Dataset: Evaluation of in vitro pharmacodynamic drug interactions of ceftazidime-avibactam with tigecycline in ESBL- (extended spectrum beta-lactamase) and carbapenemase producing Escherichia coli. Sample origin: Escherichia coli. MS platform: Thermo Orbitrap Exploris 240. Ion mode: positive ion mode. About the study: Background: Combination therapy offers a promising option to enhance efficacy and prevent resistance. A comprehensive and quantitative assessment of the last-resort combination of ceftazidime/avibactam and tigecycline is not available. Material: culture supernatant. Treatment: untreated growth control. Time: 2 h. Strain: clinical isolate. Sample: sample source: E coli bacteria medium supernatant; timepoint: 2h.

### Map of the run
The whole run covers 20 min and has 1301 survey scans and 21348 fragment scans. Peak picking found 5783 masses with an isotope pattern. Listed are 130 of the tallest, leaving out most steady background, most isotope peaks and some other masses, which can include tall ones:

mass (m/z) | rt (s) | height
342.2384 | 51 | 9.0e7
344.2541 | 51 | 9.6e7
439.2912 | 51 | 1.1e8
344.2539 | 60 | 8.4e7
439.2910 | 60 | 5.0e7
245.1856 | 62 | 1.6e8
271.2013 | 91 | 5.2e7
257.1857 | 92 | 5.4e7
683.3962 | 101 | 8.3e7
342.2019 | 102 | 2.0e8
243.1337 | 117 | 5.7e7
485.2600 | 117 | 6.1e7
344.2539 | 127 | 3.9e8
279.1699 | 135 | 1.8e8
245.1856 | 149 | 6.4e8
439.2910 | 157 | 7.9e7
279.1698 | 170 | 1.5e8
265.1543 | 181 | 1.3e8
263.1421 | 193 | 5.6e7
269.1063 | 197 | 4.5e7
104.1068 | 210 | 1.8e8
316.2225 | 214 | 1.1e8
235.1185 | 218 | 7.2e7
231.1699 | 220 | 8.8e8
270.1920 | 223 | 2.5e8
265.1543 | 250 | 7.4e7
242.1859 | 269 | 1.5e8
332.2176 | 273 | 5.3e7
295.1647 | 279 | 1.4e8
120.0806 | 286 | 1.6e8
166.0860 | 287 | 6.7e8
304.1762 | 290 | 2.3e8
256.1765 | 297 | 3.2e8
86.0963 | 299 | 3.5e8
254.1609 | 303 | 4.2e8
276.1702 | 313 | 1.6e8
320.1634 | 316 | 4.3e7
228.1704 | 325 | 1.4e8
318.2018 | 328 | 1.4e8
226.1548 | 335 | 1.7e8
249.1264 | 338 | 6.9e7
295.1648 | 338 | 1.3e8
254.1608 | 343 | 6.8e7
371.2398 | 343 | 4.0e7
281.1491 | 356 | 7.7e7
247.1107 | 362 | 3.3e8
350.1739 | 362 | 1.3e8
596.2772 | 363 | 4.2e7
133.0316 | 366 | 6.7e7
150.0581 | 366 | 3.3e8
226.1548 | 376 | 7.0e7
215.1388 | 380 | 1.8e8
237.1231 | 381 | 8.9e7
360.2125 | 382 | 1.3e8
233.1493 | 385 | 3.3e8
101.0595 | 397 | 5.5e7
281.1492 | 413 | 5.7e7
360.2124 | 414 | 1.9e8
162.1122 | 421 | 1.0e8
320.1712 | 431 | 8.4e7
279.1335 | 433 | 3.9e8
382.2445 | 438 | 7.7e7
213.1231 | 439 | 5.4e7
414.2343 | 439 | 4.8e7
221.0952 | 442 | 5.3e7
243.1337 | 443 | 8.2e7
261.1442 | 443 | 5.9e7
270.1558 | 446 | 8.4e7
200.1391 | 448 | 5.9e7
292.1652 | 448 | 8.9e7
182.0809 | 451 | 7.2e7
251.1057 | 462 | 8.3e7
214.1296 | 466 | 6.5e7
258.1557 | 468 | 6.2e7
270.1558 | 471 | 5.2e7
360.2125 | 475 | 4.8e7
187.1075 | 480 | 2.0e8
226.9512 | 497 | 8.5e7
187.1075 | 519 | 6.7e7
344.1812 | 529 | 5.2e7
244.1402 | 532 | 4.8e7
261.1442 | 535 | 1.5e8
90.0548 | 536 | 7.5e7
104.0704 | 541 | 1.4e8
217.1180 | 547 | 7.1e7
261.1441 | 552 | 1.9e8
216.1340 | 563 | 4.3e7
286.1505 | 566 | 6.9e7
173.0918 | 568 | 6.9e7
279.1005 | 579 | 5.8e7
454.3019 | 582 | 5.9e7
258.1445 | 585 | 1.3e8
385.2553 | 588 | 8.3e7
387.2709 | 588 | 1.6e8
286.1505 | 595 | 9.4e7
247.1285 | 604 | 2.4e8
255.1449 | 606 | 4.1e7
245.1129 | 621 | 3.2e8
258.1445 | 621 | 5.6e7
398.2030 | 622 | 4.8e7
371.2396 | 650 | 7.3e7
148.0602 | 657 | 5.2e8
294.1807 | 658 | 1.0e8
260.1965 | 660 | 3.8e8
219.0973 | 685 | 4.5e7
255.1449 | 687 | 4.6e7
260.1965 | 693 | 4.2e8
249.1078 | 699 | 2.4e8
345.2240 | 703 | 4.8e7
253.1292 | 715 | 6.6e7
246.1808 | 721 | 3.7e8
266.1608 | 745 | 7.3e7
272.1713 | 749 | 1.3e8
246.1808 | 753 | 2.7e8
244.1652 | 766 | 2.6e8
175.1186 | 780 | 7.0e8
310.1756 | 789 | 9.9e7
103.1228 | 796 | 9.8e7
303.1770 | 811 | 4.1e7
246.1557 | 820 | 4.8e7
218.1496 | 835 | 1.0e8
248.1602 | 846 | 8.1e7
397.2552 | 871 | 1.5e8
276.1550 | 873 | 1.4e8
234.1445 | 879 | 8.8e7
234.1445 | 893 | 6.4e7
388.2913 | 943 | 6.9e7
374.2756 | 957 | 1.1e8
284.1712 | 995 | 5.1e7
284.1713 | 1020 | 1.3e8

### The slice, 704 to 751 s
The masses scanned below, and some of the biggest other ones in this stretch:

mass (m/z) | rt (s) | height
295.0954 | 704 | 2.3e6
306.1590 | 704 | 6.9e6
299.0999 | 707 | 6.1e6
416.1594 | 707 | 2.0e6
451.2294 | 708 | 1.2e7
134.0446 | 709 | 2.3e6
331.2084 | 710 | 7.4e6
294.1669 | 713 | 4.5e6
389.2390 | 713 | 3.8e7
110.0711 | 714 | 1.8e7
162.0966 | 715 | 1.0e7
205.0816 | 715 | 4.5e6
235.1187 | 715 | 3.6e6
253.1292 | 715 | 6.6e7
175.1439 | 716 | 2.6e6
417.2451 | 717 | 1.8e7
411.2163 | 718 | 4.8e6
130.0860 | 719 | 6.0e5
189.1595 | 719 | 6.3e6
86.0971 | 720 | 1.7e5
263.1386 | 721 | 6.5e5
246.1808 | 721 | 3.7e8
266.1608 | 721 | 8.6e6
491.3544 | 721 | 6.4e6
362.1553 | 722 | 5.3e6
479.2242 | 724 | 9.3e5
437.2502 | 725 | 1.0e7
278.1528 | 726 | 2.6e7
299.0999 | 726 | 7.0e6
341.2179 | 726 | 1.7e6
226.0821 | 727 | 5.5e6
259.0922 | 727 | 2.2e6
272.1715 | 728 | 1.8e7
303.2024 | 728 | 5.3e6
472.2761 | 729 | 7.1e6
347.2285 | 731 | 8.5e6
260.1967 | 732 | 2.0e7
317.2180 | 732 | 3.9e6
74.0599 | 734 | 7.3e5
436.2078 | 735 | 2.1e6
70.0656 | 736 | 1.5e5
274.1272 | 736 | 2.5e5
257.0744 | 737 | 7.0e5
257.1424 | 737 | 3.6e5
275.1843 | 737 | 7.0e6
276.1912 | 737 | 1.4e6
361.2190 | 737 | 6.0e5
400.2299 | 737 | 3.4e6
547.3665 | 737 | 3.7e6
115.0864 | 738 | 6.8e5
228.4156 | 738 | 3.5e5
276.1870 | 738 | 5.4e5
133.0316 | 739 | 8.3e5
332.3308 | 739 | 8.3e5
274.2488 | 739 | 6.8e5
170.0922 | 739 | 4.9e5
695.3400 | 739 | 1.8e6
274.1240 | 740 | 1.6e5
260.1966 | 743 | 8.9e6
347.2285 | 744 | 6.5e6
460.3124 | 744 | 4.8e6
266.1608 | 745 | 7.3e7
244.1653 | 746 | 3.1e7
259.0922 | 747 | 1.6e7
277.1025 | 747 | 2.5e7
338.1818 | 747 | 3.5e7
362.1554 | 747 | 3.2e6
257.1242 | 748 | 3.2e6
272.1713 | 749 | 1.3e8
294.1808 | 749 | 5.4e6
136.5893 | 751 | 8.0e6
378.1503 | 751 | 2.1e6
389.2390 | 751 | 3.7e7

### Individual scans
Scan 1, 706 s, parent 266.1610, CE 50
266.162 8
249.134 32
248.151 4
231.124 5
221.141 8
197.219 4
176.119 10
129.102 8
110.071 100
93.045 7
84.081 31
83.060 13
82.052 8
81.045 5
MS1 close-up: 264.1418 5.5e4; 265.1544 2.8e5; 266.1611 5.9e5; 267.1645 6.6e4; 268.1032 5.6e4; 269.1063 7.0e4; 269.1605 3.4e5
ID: The ion is C12H20N5O2+. Estimated probability 0.95. Class: Carboxylic acids and derivatives.

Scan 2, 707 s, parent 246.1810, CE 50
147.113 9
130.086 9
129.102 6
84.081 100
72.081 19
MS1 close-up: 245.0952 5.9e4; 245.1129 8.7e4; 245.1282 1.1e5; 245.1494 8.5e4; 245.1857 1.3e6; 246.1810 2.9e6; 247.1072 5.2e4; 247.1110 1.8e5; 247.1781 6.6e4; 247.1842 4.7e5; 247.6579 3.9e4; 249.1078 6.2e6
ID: Likely formula C11H23N3O3 ([M+H]+, ion C11H24N3O3+). Estimated probability 0.99. Class: Carboxylic acids and derivatives.

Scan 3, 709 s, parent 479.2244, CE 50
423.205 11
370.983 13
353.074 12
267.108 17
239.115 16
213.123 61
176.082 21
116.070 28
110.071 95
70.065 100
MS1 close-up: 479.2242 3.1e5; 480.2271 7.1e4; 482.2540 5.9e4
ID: Likely formula C21H30N6O7 ([M+H]+, ion C21H31N6O7+). Estimated probability 0.99.

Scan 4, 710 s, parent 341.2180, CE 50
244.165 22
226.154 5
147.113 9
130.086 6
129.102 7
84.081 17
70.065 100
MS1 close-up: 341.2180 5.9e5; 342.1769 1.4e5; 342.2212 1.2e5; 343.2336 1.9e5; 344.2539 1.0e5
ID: [M+H]+ of prolylprolyllysine (C16H28N4O4); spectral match. NCCCCC(NC(=O)C1CCCN1C(=O)C1CCCN1)C(=O)O

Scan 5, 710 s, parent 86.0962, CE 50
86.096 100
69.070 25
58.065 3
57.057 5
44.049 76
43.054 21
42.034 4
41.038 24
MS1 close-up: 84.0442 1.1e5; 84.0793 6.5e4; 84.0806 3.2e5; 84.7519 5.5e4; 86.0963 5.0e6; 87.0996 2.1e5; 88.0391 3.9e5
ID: The ion is C5H12N+. Possibly formed in the source. Estimated probability 1.00.

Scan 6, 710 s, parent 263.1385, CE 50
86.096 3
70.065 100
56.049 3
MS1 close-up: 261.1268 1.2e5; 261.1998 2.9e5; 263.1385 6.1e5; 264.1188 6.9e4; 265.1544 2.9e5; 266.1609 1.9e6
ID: Likely formula C14H18N2O3 ([M+H]+, ion C14H19N2O3+). Estimated probability 0.96.
Chance of each structure for C14H18N2O3 [M+H]+:
Prolylyphenylalanine, O=C(O)C(Cc1ccccc1)NC(=O)C1CCCN1, p=0.16
something else, p=0.84

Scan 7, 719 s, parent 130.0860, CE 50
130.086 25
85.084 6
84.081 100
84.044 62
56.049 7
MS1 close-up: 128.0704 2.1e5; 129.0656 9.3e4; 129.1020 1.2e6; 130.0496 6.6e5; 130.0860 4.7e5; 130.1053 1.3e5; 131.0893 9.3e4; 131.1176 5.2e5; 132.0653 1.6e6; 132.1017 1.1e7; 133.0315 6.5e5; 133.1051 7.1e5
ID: Neutral losses: CH2O2 to 84.081, C2H6O to 84.044. By mass alone: 84.081 C5H10N+, 84.044 C4H6NO+, 56.049 C3H6N+. The spectrum may be mixed.

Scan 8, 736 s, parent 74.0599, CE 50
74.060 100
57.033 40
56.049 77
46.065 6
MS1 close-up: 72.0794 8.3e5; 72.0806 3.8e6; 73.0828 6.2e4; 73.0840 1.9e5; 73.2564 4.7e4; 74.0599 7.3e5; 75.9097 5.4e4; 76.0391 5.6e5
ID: Neutral losses: NH3 to 57.033, H2O to 56.049. The ion is C3H8NO+. Possibly formed in the source. Estimated probability 1.00.

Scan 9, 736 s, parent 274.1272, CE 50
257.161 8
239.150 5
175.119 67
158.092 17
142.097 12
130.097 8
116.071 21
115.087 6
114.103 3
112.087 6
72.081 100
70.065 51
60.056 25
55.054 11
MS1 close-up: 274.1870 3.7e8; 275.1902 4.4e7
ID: By mass alone: 158.092 C6H12N3O2+, 142.097 C6H12N3O+, 116.071 C5H10NO2+, 72.081 C4H10N+, 70.065 C4H8N+. The spectrum may be mixed.

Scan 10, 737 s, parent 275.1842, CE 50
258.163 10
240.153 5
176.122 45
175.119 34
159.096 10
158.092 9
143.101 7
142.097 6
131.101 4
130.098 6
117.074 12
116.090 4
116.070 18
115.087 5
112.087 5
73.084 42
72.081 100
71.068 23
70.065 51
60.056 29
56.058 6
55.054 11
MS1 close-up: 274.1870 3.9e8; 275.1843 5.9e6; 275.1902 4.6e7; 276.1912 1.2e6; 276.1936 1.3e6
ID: By mass alone: 158.092 C6H12N3O2+, 142.097 C6H12N3O+, 72.081 C4H10N+, 70.065 C4H8N+, 55.054 C4H7+. The spectrum may be mixed.

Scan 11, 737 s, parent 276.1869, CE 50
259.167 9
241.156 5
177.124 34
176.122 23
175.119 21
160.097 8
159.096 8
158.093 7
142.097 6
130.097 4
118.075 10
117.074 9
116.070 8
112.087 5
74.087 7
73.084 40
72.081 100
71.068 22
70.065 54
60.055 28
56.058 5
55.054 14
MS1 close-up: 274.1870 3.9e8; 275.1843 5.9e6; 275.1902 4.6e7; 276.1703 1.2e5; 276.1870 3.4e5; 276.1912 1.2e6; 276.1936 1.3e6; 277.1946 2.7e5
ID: By mass alone: 142.097 C6H12N3O+, 72.081 C4H10N+, 70.065 C4H8N+, 55.054 C4H7+. The spectrum may be mixed.

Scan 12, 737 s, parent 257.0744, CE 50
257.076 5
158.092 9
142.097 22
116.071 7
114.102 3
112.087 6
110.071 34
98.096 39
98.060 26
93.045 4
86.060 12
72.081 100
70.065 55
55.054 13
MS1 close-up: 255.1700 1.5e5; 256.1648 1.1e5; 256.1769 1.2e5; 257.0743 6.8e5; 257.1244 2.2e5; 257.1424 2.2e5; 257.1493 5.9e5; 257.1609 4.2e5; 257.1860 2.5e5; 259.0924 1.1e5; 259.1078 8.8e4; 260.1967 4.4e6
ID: By mass alone: 110.071 C5H8N3+, 98.060 C5H8NO+, 72.081 C4H10N+, 70.065 C4H8N+, 55.054 C4H7+. Tentative formulas, best first: C8H14N2NaO6+ 0.16. The spectrum may be mixed.

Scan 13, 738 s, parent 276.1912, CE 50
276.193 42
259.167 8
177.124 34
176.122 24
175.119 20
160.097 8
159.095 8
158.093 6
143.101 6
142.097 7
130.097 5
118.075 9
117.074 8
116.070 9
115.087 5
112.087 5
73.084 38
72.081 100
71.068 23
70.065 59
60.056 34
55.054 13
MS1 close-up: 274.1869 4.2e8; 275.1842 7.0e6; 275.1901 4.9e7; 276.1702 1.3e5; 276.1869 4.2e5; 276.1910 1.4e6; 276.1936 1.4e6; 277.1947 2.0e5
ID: By mass alone: 142.097 C6H12N3O+, 116.070 C5H10NO2+, 72.081 C4H10N+, 70.065 C4H8N+, 55.054 C4H7+. The spectrum may be mixed.

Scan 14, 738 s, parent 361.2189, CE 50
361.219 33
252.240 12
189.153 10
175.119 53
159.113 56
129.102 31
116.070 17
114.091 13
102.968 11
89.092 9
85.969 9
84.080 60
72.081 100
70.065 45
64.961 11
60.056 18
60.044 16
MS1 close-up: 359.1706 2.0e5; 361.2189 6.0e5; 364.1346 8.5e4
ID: [M+H]+ of C14H28N6O5; a weak lead is Ser-Val-Arg, CC(C)C(NC(=O)C(N)CO)C(=O)NC(CCCN=C(N)N)C(=O)O or something close to it. Estimated probability 0.51. Class: Polypeptides.

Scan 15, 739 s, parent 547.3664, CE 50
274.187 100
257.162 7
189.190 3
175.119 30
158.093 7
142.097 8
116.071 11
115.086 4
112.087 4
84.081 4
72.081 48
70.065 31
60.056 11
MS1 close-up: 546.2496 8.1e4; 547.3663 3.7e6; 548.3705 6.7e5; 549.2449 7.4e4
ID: Tentative composition C22H47N10O6+. Estimated probability 0.84. Class: Carboxylic acids and derivatives.

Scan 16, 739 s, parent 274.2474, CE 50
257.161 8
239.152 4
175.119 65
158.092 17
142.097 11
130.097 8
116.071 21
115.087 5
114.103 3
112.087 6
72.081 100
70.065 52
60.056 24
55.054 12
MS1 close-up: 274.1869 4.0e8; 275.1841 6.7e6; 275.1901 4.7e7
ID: By mass alone: 130.097 C5H12N3O+, 116.071 C5H10NO2+, 72.081 C4H10N+, 70.065 C4H8N+, 55.054 C4H7+. The spectrum may be mixed.

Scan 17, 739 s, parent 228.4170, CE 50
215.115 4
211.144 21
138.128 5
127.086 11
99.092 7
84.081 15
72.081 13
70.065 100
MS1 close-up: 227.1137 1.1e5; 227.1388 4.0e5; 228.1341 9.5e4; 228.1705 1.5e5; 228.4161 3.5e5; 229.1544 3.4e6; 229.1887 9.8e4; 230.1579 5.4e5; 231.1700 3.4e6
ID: Unknown.

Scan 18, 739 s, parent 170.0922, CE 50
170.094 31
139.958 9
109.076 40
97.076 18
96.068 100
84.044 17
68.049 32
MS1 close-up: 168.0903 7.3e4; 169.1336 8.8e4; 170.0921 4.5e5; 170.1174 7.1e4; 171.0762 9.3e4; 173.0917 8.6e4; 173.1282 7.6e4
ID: [M+H]+ of C7H11N3O2; best candidate, uncertain: 3-methylhistidine, Cn1cncc1CC(N)C(=O)O. Estimated probability 0.58.
Chance of each structure for C7H11N3O2 [M+H]+:
3-methylhistidine, Cn1cncc1CC(N)C(=O)O, p=0.58
1-Methyl-L-histidine, Cn1cnc(CC(N)C(=O)O)c1, p=0.08
something else, p=0.34

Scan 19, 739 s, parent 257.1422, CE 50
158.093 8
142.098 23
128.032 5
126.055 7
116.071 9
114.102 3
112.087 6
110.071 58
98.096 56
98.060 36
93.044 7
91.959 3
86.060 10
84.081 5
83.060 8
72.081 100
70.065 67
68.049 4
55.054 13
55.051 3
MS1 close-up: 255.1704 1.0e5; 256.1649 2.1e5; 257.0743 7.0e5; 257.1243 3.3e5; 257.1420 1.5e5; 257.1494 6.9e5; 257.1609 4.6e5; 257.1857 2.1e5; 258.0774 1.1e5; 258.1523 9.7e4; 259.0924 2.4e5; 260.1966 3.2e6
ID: By mass alone: 110.071 C5H8N3+, 98.096 C6H12N+, 98.060 C5H8NO+, 72.081 C4H10N+, 70.065 C4H8N+. The spectrum may be mixed.

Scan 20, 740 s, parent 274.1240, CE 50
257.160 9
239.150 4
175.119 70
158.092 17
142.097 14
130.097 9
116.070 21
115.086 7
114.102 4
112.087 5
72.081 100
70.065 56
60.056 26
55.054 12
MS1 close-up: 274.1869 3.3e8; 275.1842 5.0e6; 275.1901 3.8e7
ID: By mass alone: 116.070 C5H10NO2+, 72.081 C4H10N+, 70.065 C4H8N+, 55.054 C4H7+. The spectrum may be mixed.

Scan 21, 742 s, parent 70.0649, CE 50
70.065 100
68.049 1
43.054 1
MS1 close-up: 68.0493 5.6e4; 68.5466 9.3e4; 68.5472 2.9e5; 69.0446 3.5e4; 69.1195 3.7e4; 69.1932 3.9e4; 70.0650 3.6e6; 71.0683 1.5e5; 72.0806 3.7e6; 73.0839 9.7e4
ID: Elutes with scan 14, which has this ion among its fragments, so it may be a piece formed before the scan. Without that clue: Neutral losses: HCN to 43.054. The ion is C4H8N+. Estimated probability 0.99.

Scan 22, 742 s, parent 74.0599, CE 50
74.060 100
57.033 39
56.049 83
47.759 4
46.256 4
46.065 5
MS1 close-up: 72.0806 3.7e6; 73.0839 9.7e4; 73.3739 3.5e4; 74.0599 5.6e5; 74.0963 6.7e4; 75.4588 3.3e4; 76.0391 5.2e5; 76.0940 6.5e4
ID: Neutral losses: NH3 to 57.033, H2O to 56.049. Likely formula C3H7NO ([M+H]+, ion C3H8NO+). Estimated probability 0.89.
Chance of each structure for C3H7NO [M+H]+:
Aminoacetone, CC(=O)CN, p=0.39
Propanamide, CCC(N)=O, p=0.09
2-aminoprop-2-en-1-ol, C=C(N)CO, p=0.03
something else, p=0.49

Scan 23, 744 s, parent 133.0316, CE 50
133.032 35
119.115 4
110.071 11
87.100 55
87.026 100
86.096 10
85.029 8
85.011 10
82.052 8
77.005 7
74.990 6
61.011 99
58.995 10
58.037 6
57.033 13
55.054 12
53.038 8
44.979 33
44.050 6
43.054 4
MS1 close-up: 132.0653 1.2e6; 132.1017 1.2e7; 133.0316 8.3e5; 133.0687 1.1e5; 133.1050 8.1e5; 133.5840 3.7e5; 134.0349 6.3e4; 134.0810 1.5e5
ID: Neutral losses: CH2O2 to 87.026. Likely formula C5H8O2S ([M+H]+, ion C5H9O2S+). Estimated probability 0.72. The spectrum may be mixed.
Chance of each structure for C5H8O2S [M+H]+:
3-methylsulfanyloxolan-2-one, CSC1CCOC1=O, p=0.19
something else, p=0.81

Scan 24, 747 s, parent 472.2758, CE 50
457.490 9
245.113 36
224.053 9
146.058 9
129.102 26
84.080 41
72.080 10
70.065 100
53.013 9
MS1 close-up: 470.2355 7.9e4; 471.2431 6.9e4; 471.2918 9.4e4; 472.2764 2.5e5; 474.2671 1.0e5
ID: Likely formula C21H37N5O7 ([M+H]+, ion C21H38N5O7+). Estimated probability 0.99.
Chance of each structure for C21H37N5O7 [M+H]+:
CC(C)C(NC(=O)C(N)CCCCN)C(=O)N1CCCC1C(=O)NC(CCC(=O)O)C(=O)O (in silico), p=0.20
something else, p=0.80

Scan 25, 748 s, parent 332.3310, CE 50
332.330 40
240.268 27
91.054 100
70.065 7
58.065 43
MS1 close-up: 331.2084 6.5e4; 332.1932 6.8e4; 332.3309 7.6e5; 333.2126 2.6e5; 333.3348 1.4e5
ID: The ion is C23H42N+. Estimated probability 1.00. Class: Benzene and substituted derivatives.

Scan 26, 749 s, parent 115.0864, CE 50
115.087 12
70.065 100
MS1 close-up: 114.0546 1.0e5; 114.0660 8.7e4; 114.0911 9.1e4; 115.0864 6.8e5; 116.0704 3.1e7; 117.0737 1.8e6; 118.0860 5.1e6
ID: The ion is C5H11N2O+. Possibly formed in the source. Estimated probability 1.00.

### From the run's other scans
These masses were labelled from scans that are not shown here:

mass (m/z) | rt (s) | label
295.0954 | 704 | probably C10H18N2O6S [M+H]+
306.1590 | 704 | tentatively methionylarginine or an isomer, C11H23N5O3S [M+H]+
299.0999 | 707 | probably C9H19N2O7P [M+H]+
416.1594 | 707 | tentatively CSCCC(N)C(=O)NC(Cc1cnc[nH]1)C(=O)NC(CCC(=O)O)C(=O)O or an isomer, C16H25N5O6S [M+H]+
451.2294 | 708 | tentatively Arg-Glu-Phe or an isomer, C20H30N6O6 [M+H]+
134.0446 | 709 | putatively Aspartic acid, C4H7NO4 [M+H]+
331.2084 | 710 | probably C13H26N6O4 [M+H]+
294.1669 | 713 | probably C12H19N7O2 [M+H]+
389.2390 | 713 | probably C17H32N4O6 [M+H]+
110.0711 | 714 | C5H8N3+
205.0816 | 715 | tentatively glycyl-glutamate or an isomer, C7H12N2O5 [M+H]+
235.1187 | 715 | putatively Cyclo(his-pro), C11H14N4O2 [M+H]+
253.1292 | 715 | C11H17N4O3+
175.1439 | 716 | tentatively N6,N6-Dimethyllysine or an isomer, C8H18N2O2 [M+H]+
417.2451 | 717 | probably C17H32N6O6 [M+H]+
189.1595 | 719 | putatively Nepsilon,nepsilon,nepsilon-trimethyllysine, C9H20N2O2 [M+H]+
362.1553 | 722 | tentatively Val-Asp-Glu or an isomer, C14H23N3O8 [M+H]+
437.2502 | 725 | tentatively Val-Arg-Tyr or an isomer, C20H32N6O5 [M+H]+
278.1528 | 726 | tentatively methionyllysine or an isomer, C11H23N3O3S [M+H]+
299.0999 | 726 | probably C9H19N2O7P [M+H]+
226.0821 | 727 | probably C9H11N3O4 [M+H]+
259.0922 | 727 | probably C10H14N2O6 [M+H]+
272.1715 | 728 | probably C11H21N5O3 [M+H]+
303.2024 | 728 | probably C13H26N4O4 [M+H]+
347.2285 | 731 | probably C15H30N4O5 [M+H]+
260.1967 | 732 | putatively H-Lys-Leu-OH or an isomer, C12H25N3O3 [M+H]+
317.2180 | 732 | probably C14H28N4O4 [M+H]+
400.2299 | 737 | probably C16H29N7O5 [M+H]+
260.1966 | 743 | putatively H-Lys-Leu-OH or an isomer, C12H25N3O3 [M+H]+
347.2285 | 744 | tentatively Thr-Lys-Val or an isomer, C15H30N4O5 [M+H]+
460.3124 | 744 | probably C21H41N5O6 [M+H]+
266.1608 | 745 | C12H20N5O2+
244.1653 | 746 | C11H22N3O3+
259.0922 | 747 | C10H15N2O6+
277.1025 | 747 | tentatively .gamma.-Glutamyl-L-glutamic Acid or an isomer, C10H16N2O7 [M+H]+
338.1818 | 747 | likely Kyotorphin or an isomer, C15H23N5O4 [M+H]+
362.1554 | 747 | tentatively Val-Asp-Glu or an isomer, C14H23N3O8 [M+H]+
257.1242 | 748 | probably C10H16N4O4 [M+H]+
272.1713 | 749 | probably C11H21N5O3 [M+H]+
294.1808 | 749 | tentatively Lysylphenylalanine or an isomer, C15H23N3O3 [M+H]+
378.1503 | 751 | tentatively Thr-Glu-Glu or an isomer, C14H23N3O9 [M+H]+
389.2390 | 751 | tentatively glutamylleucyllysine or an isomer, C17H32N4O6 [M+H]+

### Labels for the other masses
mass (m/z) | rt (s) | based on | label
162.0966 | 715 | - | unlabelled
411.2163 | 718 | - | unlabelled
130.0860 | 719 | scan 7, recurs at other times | unlabelled (perhaps background, or a peak's tail)
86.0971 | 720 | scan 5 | C5H12N+
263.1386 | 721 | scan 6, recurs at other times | probably C14H18N2O3 [M+H]+ (perhaps background, or a peak's tail)
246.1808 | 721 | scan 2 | probably C11H23N3O3 [M+H]+
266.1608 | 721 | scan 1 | C12H20N5O2+
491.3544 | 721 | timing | probably [2M+H]+ of the molecule that gives 246.1808 (C11H23N3O3)
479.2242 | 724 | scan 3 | probably C21H30N6O7 [M+H]+
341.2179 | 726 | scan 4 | putatively prolylprolyllysine, C16H28N4O4 [M+H]+
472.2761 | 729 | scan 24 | probably C21H37N5O7 [M+H]+
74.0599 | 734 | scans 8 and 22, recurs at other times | probably C3H7NO [M+H]+ (perhaps background, or a peak's tail)
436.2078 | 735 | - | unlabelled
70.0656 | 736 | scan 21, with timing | C4H8N+, probably an in-source fragment of the molecule that gives 361.2190 (tentatively Ser-Val-Arg or an isomer)
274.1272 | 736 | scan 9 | unlabelled
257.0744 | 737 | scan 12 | unlabelled
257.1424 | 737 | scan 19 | unlabelled
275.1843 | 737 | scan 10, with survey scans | probably an isotope peak of 274.1870
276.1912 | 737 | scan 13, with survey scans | probably an isotope peak of 274.1870
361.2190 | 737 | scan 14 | tentatively Ser-Val-Arg or an isomer, C14H28N6O5 [M+H]+
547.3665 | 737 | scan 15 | tentatively C22H47N10O6+
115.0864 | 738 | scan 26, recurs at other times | C5H11N2O+ (perhaps background, or a peak's tail)
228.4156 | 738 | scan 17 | unlabelled
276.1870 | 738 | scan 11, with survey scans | probably an isotope peak of 274.1870
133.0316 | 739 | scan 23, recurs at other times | probably C5H8O2S [M+H]+ (the spectrum may be mixed) (perhaps background, or a peak's tail)
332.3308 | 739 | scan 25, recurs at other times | C23H42N+ (perhaps background, or a peak's tail)
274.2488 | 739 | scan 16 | unlabelled
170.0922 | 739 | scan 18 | tentatively 3-methylhistidine, C7H11N3O2 [M+H]+
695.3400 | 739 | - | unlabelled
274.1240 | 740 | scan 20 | unlabelled
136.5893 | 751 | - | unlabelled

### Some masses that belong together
- At 721 s, 2 masses probably come from one molecule, C11H23N3O3: 246.1808 [M+H]+ and 491.3544 [2M+H]+.
- At 737 s, 2 masses probably come from one molecule, tentatively Ser-Val-Arg or an isomer (C14H28N6O5): 361.2190 [M+H]+ and 70.0656 fragment.